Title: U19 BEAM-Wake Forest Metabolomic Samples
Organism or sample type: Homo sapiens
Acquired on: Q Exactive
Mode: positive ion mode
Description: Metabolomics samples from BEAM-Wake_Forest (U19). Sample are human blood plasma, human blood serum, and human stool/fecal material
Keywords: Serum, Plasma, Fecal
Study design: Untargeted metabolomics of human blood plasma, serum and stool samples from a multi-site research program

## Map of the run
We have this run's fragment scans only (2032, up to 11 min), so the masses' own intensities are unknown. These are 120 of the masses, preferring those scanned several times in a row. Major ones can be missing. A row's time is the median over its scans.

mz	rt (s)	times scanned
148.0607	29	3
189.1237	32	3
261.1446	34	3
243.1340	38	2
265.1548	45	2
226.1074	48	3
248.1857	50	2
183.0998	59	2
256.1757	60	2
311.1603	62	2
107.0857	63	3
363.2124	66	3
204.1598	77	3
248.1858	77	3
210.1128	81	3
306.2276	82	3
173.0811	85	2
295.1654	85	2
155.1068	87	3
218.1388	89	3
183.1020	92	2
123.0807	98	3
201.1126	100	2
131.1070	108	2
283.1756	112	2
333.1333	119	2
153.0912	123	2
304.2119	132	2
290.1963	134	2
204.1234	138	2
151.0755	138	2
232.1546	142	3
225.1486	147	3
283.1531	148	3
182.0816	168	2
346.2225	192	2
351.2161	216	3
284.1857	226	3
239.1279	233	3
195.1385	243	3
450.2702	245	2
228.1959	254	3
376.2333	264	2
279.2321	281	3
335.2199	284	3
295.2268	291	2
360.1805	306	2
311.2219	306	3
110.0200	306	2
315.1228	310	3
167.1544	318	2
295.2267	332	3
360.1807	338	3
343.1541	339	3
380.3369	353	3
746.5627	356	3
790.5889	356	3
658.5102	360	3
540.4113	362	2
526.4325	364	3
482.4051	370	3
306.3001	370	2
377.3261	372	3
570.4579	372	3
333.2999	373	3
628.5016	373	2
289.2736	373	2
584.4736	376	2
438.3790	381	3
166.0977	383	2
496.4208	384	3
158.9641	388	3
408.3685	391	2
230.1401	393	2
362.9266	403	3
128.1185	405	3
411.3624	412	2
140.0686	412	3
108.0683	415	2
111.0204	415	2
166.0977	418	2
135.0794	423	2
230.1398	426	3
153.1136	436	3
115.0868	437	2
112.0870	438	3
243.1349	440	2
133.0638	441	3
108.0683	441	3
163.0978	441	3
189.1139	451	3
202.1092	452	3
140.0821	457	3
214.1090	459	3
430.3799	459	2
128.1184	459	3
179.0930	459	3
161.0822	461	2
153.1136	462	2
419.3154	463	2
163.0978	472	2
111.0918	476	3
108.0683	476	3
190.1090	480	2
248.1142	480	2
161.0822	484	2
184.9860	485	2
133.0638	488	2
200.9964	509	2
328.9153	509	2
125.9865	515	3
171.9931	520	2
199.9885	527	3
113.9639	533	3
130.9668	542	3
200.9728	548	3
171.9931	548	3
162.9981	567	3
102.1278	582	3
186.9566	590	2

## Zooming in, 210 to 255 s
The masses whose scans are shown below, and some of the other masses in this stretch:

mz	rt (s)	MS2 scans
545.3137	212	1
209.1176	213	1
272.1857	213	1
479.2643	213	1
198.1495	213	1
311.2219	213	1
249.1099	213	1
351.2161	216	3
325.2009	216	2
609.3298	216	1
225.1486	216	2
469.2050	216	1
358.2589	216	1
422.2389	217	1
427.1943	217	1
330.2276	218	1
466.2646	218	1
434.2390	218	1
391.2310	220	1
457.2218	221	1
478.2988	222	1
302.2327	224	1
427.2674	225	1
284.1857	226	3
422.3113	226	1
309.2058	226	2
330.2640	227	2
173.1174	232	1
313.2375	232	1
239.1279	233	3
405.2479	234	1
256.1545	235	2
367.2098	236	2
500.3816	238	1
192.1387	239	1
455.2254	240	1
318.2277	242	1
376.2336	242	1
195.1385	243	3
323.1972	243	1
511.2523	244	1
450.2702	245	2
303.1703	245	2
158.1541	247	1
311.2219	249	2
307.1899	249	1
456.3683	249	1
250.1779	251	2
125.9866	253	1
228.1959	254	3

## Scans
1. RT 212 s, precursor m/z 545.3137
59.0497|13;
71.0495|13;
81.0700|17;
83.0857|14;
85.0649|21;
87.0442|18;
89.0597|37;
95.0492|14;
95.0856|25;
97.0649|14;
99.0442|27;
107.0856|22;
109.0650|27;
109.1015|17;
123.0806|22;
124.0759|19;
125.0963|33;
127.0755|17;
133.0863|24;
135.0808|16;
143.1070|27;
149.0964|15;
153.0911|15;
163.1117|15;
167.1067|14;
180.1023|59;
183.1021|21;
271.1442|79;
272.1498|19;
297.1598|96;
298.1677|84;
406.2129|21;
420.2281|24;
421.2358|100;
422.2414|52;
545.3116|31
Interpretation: Fragments with one fitting formula: 163.1117 C11H15O+, 149.0964 C10H13O+, 143.1070 C8H15O2+, 135.0808 C9H11O+, 133.0863 C6H13O3+, 127.0755 C7H11O2+, 125.0963 C8H13O+, 124.0759 C7H10NO+, 123.0806 C8H11O+, 109.1015 C8H13+, 109.0650 C7H9O+, 107.0856 C8H11+, 99.0442 C5H7O2+, 97.0649 C6H9O+, 95.0856 C7H11+, 95.0492 C6H7O+, 89.0597 C4H9O2+, 87.0442 C4H7O2+, 85.0649 C5H9O+, 83.0857 C6H11+, 81.0700 C6H9+, 71.0495 C4H7O+, 59.0497 C3H7O+. Possible markers: 133.0863 (polyethylene glycol unit), 89.0597 (polyethylene glycol unit).

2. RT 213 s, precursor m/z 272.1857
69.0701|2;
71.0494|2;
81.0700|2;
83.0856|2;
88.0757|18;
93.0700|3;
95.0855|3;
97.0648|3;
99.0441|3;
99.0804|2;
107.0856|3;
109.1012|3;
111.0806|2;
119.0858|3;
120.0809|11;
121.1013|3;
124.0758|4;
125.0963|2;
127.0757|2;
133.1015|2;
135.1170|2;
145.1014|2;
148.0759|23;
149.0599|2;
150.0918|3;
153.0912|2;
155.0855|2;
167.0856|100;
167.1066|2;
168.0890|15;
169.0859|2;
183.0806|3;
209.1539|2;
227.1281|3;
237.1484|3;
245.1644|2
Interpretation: Ion formula probably C14H26NO4+. Some main peaks are unassigned, so the spectrum may be mixed.

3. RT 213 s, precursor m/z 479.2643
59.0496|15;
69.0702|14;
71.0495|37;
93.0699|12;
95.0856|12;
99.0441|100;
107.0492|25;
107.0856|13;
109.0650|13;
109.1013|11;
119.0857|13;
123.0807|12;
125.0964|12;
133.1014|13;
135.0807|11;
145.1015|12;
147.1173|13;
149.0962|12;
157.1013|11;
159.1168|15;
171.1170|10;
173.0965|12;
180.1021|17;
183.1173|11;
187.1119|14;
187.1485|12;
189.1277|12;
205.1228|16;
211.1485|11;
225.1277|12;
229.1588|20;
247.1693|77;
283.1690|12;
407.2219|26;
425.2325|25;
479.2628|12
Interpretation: C26H39O8+; most likely C26H38O8 as [M+H]+. No structure assigned. Confidence 0.81.
Annotated peaks:
- 479.2628 C26H39O8+ (precursor)
- 425.2325 C26H33O5+ (loss of 3 H2O)
- 407.2219 C26H31O4+
- 283.1690 C19H23O2+
- 247.1693 C16H23O2+
- 229.1588 C16H21O+
- 225.1277 C16H17O+
- 211.1485 C16H19+
- 205.1228 C13H17O2+
- 189.1277 C13H17O+
- 187.1485 C14H19+
- 187.1119 C13H15O+
- 183.1173 C14H15+
- 173.0965 C12H13O+
- 171.1170 C13H15+
- 159.1168 C12H15+
- 157.1013 C12H13+
- 149.0962 C10H13O+
- 147.1173 C11H15+
- 145.1015 C11H13+
- 135.0807 C9H11O+
- 133.1014 C10H13+
- 125.0964 C8H13O+
- 123.0807 C8H11O+
- 119.0857 C9H11+
- 109.1013 C8H13+
- 109.0650 C7H9O+
- 107.0856 C8H11+
- 107.0492 C7H7O+
- 99.0441 C5H7O2+
- 95.0856 C7H11+
- 93.0699 C7H9+
- 71.0495 C4H7O+
- 69.0702 C5H9+
- 59.0496 C3H7O+

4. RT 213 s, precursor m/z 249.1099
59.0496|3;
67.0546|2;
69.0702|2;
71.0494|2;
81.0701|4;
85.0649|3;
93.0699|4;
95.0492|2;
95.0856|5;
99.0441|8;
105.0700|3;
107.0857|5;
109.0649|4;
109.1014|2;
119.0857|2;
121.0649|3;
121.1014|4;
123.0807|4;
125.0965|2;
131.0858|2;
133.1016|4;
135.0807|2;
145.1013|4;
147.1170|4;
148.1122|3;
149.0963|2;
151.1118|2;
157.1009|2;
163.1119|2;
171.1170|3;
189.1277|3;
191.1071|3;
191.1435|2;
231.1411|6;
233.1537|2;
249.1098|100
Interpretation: C12H18NaO4+; most likely C12H18O4 as [M+Na]+. No structure assigned. A better scan would help confirm this. Confidence 0.90.
Annotated peaks:
- 249.1098 C12H18NaO4+ (precursor)
- 191.1071 C12H15O2+
- 163.1119 C11H15O+ (loss of CH3NaO3)
- 157.1009 C12H13+
- 151.1118 C10H15O+ (loss of C2H3NaO3)
- 149.0963 C10H13O+
- 147.1170 C11H15+
- 145.1013 C11H13+
- 135.0807 C9H11O+
- 133.1016 C10H13+
- 131.0858 C10H11+
- 125.0965 C8H13O+
- 123.0807 C8H11O+
- 121.1014 C9H13+
- 121.0649 C8H9O+
- 119.0857 C9H11+
- 109.1014 C8H13+
- 109.0649 C7H9O+
- 107.0857 C8H11+
- 105.0700 C8H9+
- 99.0441 C5H7O2+
- 95.0856 C7H11+
- 95.0492 C6H7O+
- 93.0699 C7H9+
- 85.0649 C5H9O+
- 81.0701 C6H9+
- 71.0494 C4H7O+
- 69.0702 C5H9+
- 67.0546 C5H7+
- 59.0496 C3H7O+

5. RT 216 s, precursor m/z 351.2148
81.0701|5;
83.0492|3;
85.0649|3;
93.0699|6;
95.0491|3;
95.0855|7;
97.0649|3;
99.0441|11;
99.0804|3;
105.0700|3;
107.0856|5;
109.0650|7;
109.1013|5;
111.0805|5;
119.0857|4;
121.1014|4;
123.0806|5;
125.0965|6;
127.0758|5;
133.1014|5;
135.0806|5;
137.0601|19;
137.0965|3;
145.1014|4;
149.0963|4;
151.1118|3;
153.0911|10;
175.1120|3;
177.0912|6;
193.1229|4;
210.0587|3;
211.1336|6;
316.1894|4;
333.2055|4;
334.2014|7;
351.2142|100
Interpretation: Neutral losses: H2O to 333.2055. Fragments with one fitting formula: 153.0911 C9H13O2+, 151.1118 C10H15O+, 149.0963 C10H13O+, 145.1014 C11H13+, 137.0965 C9H13O+, 137.0601 C8H9O2+, 135.0806 C9H11O+, 133.1014 C10H13+, 127.0758 C7H11O2+, 125.0965 C8H13O+, 123.0806 C8H11O+, 121.1014 C9H13+, 119.0857 C9H11+, 111.0805 C7H11O+, 109.1013 C8H13+, 109.0650 C7H9O+, 107.0856 C8H11+, 105.0700 C8H9+, 99.0804 C6H11O+, 99.0441 C5H7O2+, 97.0649 C6H9O+, 95.0855 C7H11+, 95.0491 C6H7O+, 93.0699 C7H9+, 85.0649 C5H9O+, 83.0492 C5H7O+, 81.0701 C6H9+.

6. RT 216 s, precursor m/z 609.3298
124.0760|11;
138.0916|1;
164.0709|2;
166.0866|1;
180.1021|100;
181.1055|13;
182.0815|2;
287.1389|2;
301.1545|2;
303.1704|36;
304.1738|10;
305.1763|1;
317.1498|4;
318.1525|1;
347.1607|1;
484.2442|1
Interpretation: Ion formula probably C33H45N4O7+. Confidence 0.87. Likely class: Tetrapyrroles and derivatives.
Annotated peaks:
- 317.1498 C17H21N2O4+
- 303.1704 C17H23N2O3+
- 180.1021 C10H14NO2+
- 124.0760 C7H10NO+

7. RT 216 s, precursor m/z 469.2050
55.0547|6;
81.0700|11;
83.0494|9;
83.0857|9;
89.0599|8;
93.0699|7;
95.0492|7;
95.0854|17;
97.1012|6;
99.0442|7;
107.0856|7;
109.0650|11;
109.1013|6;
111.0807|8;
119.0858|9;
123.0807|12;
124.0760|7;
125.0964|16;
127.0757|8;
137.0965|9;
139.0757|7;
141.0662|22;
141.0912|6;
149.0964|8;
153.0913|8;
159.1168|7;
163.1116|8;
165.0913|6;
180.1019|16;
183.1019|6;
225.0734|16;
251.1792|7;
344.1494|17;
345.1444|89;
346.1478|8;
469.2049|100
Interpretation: Ion formula probably C21H34NaO10+. This ion alone may not settle the call.

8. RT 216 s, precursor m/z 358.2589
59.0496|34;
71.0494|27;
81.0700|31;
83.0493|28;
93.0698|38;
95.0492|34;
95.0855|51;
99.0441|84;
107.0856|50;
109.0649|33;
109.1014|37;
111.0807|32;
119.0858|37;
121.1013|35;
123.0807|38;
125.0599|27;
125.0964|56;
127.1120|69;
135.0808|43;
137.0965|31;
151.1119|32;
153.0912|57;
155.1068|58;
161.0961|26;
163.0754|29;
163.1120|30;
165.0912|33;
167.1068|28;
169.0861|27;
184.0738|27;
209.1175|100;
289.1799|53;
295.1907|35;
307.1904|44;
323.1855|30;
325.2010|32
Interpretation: Ion formula probably C19H36NO5+. Confidence 0.64.
Annotated peaks:
- 295.1907 C17H27O4+
- 169.0861 C9H13O3+
- 167.1068 C10H15O2+
- 165.0912 C10H13O2+
- 163.1120 C11H15O+
- 163.0754 C10H11O2+
- 161.0961 C11H13O+
- 155.1068 C9H15O2+
- 153.0912 C9H13O2+
- 151.1119 C10H15O+
- 137.0965 C9H13O+
- 135.0808 C9H11O+
- 127.1120 C8H15O+
- 125.0964 C8H13O+
- 125.0599 C7H9O2+
- 123.0807 C8H11O+
- 121.1013 C9H13+
- 119.0858 C9H11+
- 111.0807 C7H11O+
- 109.1014 C8H13+
- 109.0649 C7H9O+
- 107.0856 C8H11+
- 99.0441 C5H7O2+
- 95.0855 C7H11+
- 95.0492 C6H7O+
- 93.0698 C7H9+
- 83.0493 C5H7O+
- 81.0700 C6H9+
- 71.0494 C4H7O+
- 59.0496 C3H7O+

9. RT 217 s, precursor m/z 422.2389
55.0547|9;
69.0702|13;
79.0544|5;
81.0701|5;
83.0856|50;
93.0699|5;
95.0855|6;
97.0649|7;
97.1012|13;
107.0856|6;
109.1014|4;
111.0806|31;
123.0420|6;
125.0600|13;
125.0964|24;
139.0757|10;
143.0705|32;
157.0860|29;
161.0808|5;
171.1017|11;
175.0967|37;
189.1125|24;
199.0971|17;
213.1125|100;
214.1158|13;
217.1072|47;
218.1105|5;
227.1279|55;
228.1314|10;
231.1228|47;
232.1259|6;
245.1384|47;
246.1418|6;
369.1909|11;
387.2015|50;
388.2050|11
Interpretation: Ion formula probably C19H36NO9+.
Annotated peaks:
- 387.2015 C19H31O8+ (loss of H2O + NH3)
- 369.1909 C19H29O7+ (loss of 2 H2O + NH3)
- 245.1384 C12H21O5+
- 231.1228 C11H19O5+
- 227.1279 C12H19O4+
- 217.1072 C10H17O5+
- 213.1125 C11H17O4+
- 199.0971 C10H15O4+
- 189.1125 C9H17O4+
- 175.0967 C8H15O4+
- 171.1017 C9H15O3+
- 161.0808 C7H13O4+
- 157.0860 C8H13O3+
- 143.0705 C7H11O3+
- 139.0757 C8H11O2+
- 125.0964 C8H13O+
- 125.0600 C7H9O2+
- 111.0806 C7H11O+
- 109.1014 C8H13+
- 107.0856 C8H11+
- 97.1012 C7H13+
- 97.0649 C6H9O+
- 95.0855 C7H11+
- 93.0699 C7H9+
- 83.0856 C6H11+
- 81.0701 C6H9+
- 79.0544 C6H7+
- 69.0702 C5H9+
- 55.0547 C4H7+

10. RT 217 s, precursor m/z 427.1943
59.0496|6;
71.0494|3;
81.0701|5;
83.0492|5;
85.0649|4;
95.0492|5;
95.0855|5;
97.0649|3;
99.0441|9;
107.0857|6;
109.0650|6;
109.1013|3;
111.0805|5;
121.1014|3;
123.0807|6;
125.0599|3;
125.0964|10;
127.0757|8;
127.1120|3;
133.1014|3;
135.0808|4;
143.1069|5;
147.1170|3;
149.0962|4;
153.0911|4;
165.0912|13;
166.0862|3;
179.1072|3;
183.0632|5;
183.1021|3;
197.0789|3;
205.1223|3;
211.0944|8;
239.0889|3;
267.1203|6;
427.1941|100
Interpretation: C19H32NaO9+; most likely C19H32O9 as [M+Na]+. No structure assigned. A better scan would help confirm this. Confidence 0.77.
Annotated peaks:
- 427.1941 C19H32NaO9+ (precursor)
- 267.1203 C12H20NaO5+
- 239.0889 C10H16NaO5+
- 211.0944 C9H16NaO4+
- 205.1223 C13H17O2+
- 197.0789 C8H14NaO4+
- 183.1021 C10H15O3+
- 183.0632 C7H12NaO4+
- 179.1072 C11H15O2+
- 165.0912 C10H13O2+
- 153.0911 C9H13O2+
- 149.0962 C10H13O+
- 147.1170 C11H15+
- 143.1069 C8H15O2+
- 135.0808 C9H11O+
- 133.1014 C10H13+
- 127.1120 C8H15O+
- 127.0757 C7H11O2+
- 125.0964 C8H13O+
- 125.0599 C7H9O2+
- 123.0807 C8H11O+
- 121.1014 C9H13+
- 111.0805 C7H11O+
- 109.1013 C8H13+
- 109.0650 C7H9O+
- 107.0857 C8H11+
- 99.0441 C5H7O2+
- 97.0649 C6H9O+
- 95.0855 C7H11+
- 95.0492 C6H7O+
- 85.0649 C5H9O+
- 83.0492 C5H7O+
- 81.0701 C6H9+
- 71.0494 C4H7O+
- 59.0496 C3H7O+

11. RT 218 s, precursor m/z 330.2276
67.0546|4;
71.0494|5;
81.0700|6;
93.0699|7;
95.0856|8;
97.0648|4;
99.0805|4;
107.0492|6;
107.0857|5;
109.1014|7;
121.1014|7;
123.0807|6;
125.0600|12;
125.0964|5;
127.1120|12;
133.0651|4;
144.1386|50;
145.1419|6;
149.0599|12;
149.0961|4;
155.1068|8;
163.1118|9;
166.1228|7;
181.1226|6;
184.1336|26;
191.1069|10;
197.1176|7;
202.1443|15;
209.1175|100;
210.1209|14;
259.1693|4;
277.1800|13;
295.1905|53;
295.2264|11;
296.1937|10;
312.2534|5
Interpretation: Composition C17H32NO5+; not identified further. Confidence 0.96.
Annotated peaks:
- 295.1905 C17H27O4+ (loss of H2O + NH3)
- 277.1800 C17H25O3+ (loss of 2 H2O + NH3)
- 259.1693 C17H23O2+
- 202.1443 C10H20NO3+
- 197.1176 C11H17O3+
- 184.1336 C10H18NO2+
- 181.1226 C11H17O2+
- 166.1228 C10H16NO+
- 163.1118 C11H15O+
- 155.1068 C9H15O2+
- 149.0961 C10H13O+
- 149.0599 C9H9O2+
- 127.1120 C8H15O+
- 125.0964 C8H13O+
- 125.0600 C7H9O2+
- 123.0807 C8H11O+
- 121.1014 C9H13+
- 109.1014 C8H13+
- 107.0857 C8H11+
- 107.0492 C7H7O+
- 99.0805 C6H11O+
- 95.0856 C7H11+
- 93.0699 C7H9+
- 81.0700 C6H9+
- 71.0494 C4H7O+

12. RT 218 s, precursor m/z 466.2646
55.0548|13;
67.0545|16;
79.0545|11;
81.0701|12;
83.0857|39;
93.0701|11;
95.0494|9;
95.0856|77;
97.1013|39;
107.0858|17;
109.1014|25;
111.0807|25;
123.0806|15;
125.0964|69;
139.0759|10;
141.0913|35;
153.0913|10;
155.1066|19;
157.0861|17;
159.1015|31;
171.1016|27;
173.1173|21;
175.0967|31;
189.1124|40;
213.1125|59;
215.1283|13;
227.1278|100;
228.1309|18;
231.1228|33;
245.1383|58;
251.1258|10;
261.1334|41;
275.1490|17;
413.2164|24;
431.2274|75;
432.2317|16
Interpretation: Ion formula probably C21H40NO10+.
Annotated peaks:
- 431.2274 C21H35O9+ (loss of H2O + NH3)
- 413.2164 C21H33O8+ (loss of 2 H2O + NH3)
- 275.1490 C13H23O6+
- 261.1334 C12H21O6+
- 245.1383 C12H21O5+
- 231.1228 C11H19O5+
- 227.1278 C12H19O4+
- 215.1283 C11H19O4+
- 213.1125 C11H17O4+
- 189.1124 C9H17O4+
- 175.0967 C8H15O4+
- 173.1173 C9H17O3+
- 171.1016 C9H15O3+
- 159.1015 C8H15O3+
- 157.0861 C8H13O3+
- 155.1066 C9H15O2+
- 153.0913 C9H13O2+
- 141.0913 C8H13O2+
- 139.0759 C8H11O2+
- 125.0964 C8H13O+
- 123.0806 C8H11O+
- 111.0807 C7H11O+
- 109.1014 C8H13+
- 107.0858 C8H11+
- 97.1013 C7H13+
- 95.0856 C7H11+
- 95.0494 C6H7O+
- 93.0701 C7H9+
- 83.0857 C6H11+
- 81.0701 C6H9+
- 79.0545 C6H7+
- 67.0545 C5H7+
- 55.0548 C4H7+

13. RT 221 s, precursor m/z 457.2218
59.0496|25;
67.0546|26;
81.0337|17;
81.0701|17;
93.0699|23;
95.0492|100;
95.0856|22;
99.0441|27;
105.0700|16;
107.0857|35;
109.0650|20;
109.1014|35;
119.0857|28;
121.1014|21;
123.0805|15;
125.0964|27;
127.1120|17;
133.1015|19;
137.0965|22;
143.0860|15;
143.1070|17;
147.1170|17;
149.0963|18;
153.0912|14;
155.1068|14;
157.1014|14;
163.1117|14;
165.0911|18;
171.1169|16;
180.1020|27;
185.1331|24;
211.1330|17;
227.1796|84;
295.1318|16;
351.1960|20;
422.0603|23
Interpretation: Composition C26H33O7+; not identified further. A better scan would help confirm this. Confidence 0.95.
Annotated peaks:
- 351.1960 C23H27O3+
- 227.1796 C17H23+
- 211.1330 C12H19O3+
- 185.1331 C14H17+
- 171.1169 C13H15+
- 165.0911 C10H13O2+
- 163.1117 C11H15O+
- 157.1014 C12H13+
- 155.1068 C9H15O2+
- 153.0912 C9H13O2+
- 149.0963 C10H13O+
- 147.1170 C11H15+
- 143.1070 C8H15O2+
- 143.0860 C11H11+
- 137.0965 C9H13O+
- 133.1015 C10H13+
- 127.1120 C8H15O+
- 125.0964 C8H13O+
- 123.0805 C8H11O+
- 121.1014 C9H13+
- 119.0857 C9H11+
- 109.1014 C8H13+
- 109.0650 C7H9O+
- 107.0857 C8H11+
- 105.0700 C8H9+
- 99.0441 C5H7O2+
- 95.0856 C7H11+
- 95.0492 C6H7O+
- 93.0699 C7H9+
- 81.0701 C6H9+
- 81.0337 C5H5O+
- 67.0546 C5H7+
- 59.0496 C3H7O+

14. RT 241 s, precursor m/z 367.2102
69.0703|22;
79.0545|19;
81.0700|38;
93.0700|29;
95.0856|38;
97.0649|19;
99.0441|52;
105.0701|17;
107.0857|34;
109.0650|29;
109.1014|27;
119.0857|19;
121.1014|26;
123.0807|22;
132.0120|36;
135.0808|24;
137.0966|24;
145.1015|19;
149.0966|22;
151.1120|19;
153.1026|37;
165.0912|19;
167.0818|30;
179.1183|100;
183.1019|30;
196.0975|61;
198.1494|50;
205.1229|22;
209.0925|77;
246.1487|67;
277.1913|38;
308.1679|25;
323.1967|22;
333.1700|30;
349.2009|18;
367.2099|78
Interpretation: Ion formula probably C20H31O6+. A better scan would help confirm this. Confidence 0.56.
Annotated peaks:
- 367.2099 C20H31O6+ (precursor)
- 349.2009 C20H29O5+ (loss of H2O)
- 333.1700 C19H25O5+
- 205.1229 C13H17O2+
- 183.1019 C10H15O3+
- 165.0912 C10H13O2+
- 151.1120 C10H15O+
- 149.0966 C10H13O+
- 145.1015 C11H13+
- 137.0966 C9H13O+
- 135.0808 C9H11O+
- 123.0807 C8H11O+
- 121.1014 C9H13+
- 119.0857 C9H11+
- 109.1014 C8H13+
- 109.0650 C7H9O+
- 107.0857 C8H11+
- 105.0701 C8H9+
- 99.0441 C5H7O2+
- 97.0649 C6H9O+
- 95.0856 C7H11+
- 93.0700 C7H9+
- 81.0700 C6H9+
- 79.0545 C6H7+
- 69.0703 C5H9+

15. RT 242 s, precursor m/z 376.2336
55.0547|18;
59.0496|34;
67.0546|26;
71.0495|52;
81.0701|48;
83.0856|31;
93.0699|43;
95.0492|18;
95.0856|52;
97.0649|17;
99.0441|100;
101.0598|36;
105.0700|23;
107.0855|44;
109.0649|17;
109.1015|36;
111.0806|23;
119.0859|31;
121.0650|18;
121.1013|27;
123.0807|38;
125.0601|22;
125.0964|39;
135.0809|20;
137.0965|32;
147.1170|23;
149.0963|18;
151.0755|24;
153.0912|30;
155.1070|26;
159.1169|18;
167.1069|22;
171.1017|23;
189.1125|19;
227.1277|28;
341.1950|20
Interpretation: C18H34NO7+; most likely C18H30O7 as [M+NH4]+. No structure assigned. Confidence 0.84.
Annotated peaks:
- 227.1277 C12H19O4+
- 189.1125 C9H17O4+
- 171.1017 C9H15O3+
- 167.1069 C10H15O2+
- 159.1169 C12H15+
- 155.1070 C9H15O2+
- 153.0912 C9H13O2+
- 151.0755 C9H11O2+
- 149.0963 C10H13O+
- 147.1170 C11H15+
- 137.0965 C9H13O+
- 135.0809 C9H11O+
- 125.0964 C8H13O+
- 125.0601 C7H9O2+
- 123.0807 C8H11O+
- 121.1013 C9H13+
- 121.0650 C8H9O+
- 119.0859 C9H11+
- 111.0806 C7H11O+
- 109.1015 C8H13+
- 109.0649 C7H9O+
- 107.0855 C8H11+
- 105.0700 C8H9+
- 101.0598 C5H9O2+
- 99.0441 C5H7O2+
- 97.0649 C6H9O+
- 95.0856 C7H11+
- 95.0492 C6H7O+
- 93.0699 C7H9+
- 83.0856 C6H11+
- 81.0701 C6H9+
- 71.0495 C4H7O+
- 67.0546 C5H7+
- 59.0496 C3H7O+
- 55.0547 C4H7+

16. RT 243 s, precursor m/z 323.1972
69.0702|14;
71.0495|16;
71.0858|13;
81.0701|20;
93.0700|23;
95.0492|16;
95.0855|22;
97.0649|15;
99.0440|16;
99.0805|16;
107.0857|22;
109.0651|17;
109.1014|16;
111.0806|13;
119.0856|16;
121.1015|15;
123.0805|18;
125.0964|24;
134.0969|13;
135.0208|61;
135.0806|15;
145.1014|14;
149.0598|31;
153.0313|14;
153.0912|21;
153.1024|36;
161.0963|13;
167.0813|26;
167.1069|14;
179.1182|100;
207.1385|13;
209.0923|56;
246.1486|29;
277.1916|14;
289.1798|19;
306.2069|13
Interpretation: Ion formula probably C17H27N2O4+. This ion alone may not settle the call. Confidence 0.60.
Annotated peaks:
- 277.1916 C16H25N2O2+ (loss of CH2O2)
- 246.1486 C15H20NO2+ (loss of C2H7NO2)
- 209.0923 C10H13N2O3+
- 207.1385 C13H19O2+
- 179.1182 C10H15N2O+
- 167.1069 C10H15O2+
- 167.0813 C8H11N2O2+
- 161.0963 C11H13O+
- 153.1024 C8H13N2O+
- 153.0912 C9H13O2+
- 149.0598 C9H9O2+
- 145.1014 C11H13+
- 135.0806 C9H11O+
- 134.0969 C9H12N+
- 125.0964 C8H13O+
- 123.0805 C8H11O+
- 121.1015 C9H13+
- 119.0856 C9H11+
- 111.0806 C7H11O+
- 109.1014 C8H13+
- 109.0651 C7H9O+
- 107.0857 C8H11+
- 99.0805 C6H11O+
- 99.0440 C5H7O2+
- 97.0649 C6H9O+
- 95.0855 C7H11+
- 95.0492 C6H7O+
- 93.0700 C7H9+
- 81.0701 C6H9+
- 71.0858 C5H11+
- 71.0495 C4H7O+
- 69.0702 C5H9+

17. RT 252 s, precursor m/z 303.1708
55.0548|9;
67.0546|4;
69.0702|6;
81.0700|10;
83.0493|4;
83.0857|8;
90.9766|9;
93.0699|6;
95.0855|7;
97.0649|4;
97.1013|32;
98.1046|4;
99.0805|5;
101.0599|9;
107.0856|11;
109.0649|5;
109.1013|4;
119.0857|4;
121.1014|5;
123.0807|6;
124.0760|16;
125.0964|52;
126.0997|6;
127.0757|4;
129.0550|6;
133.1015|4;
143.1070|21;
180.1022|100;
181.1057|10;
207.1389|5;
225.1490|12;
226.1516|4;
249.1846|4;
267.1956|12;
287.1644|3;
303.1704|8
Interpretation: C17H23N2O3+; most likely C17H22N2O3 as [M+H]+. No structure assigned. A better scan would help confirm this. Confidence 0.82.
Annotated peaks:
- 303.1704 C17H23N2O3+ (precursor)
- 225.1490 C13H21O3+ (loss of C4H2N2)
- 207.1389 C13H19O2+ (loss of C4H4N2O)
- 180.1022 C10H14NO2+
- 143.1070 C8H15O2+
- 133.1015 C10H13+
- 129.0550 C6H9O3+
- 127.0757 C7H11O2+
- 125.0964 C8H13O+
- 124.0760 C7H10NO+
- 123.0807 C8H11O+
- 121.1014 C9H13+
- 109.0649 C7H9O+
- 107.0856 C8H11+
- 101.0599 C5H9O2+
- 99.0805 C6H11O+
- 97.1013 C7H13+
- 95.0855 C7H11+
- 93.0699 C7H9+
- 83.0857 C6H11+
- 81.0700 C6H9+
- 69.0702 C5H9+
- 55.0548 C4H7+
Possible structures for C17H22N2O3 [M+H]+ (probability):
- CCC1=C(C)C(=O)NC1=Cc1[nH]c(C)c(CCC(=O)O)c1C: 0.13
- none of these: 0.87

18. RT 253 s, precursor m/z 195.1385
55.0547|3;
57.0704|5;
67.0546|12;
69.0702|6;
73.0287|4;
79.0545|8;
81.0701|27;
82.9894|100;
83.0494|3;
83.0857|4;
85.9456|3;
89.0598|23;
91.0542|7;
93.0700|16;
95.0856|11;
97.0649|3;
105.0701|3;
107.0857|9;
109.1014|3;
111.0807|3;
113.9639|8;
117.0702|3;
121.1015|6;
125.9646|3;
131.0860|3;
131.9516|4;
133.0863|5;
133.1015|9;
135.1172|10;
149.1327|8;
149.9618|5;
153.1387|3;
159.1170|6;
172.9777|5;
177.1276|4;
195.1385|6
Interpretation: Composition C12H19O2+; not identified further. Some main peaks are unassigned, so the spectrum may be mixed.

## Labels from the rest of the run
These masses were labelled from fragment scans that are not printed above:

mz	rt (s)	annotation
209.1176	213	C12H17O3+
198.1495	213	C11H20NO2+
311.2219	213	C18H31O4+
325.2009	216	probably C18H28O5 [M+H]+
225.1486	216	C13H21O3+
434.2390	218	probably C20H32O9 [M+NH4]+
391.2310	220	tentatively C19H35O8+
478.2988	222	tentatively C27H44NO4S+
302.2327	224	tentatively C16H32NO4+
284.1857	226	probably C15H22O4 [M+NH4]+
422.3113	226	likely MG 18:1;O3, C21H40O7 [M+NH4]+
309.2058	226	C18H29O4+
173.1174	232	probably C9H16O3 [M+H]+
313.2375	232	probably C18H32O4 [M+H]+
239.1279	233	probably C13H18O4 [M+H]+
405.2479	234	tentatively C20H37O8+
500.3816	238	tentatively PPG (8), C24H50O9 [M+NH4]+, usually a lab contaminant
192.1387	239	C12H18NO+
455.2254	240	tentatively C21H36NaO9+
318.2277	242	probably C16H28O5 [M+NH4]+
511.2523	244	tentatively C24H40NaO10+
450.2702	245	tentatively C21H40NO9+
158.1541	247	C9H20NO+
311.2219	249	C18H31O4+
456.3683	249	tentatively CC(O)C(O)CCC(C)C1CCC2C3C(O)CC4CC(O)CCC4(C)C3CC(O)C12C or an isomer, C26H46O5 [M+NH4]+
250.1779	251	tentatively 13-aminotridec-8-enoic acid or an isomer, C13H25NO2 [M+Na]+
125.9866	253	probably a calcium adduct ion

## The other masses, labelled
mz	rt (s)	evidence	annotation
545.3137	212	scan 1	unknown
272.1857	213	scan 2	tentatively C14H26NO4+ (the spectrum may be mixed)
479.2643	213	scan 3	probably C26H38O8 [M+H]+
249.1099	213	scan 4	probably C12H18O4 [M+Na]+
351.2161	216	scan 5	unknown
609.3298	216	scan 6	tentatively C33H45N4O7+
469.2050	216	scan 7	tentatively C21H34NaO10+
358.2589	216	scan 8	tentatively C19H36NO5+
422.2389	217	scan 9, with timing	probably [M+NH4]+ of the molecule that gives 427.1943 (C19H32O9)
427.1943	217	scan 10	probably C19H32O9 [M+Na]+
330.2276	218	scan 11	C17H32NO5+
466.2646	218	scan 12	tentatively C21H40NO10+
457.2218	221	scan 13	probably C26H33O7+
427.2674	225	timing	probably [M+Na]+ of the molecule that gives 422.3113 (likely MG 18:1;O3)
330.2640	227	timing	probably [M+NH4]+ of the molecule that gives 313.2375 (C18H32O4)
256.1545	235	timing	probably [M+NH4]+ of the molecule that gives 239.1279 (C13H18O4)
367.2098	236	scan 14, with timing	tentatively C20H31O6+, though it may just be [2M+Na]+ of the molecule that gives 173.1174 (C9H16O3)
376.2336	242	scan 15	probably C18H30O7 [M+NH4]+
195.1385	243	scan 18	probably C12H19O2+ (the spectrum may be mixed)
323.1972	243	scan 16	tentatively C17H27N2O4+
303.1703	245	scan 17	probably C17H22N2O3 [M+H]+
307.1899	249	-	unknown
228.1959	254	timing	probably [M+H]+ of the molecule that gives 250.1779 (tentatively 13-aminotridec-8-enoic acid or an isomer)

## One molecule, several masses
- At 217 s, 2 masses probably come from one molecule, C19H32O9: 427.1943 [M+Na]+ and 422.2389 [M+NH4]+.
- At 226 s, 2 masses probably come from one molecule, likely MG 18:1;O3 (C21H40O7): 422.3113 [M+NH4]+ and 427.2674 [M+Na]+.
- At 232 s, 2 masses probably come from one molecule, C18H32O4: 313.2375 [M+H]+ and 330.2640 [M+NH4]+.
- At 233 s, 2 masses probably come from one molecule, C13H18O4: 239.1279 [M+H]+ and 256.1545 [M+NH4]+.
- At 251 s, 2 masses probably come from one molecule, tentatively 13-aminotridec-8-enoic acid or an isomer (C13H25NO2): 250.1779 [M+Na]+ and 228.1959 [M+H]+.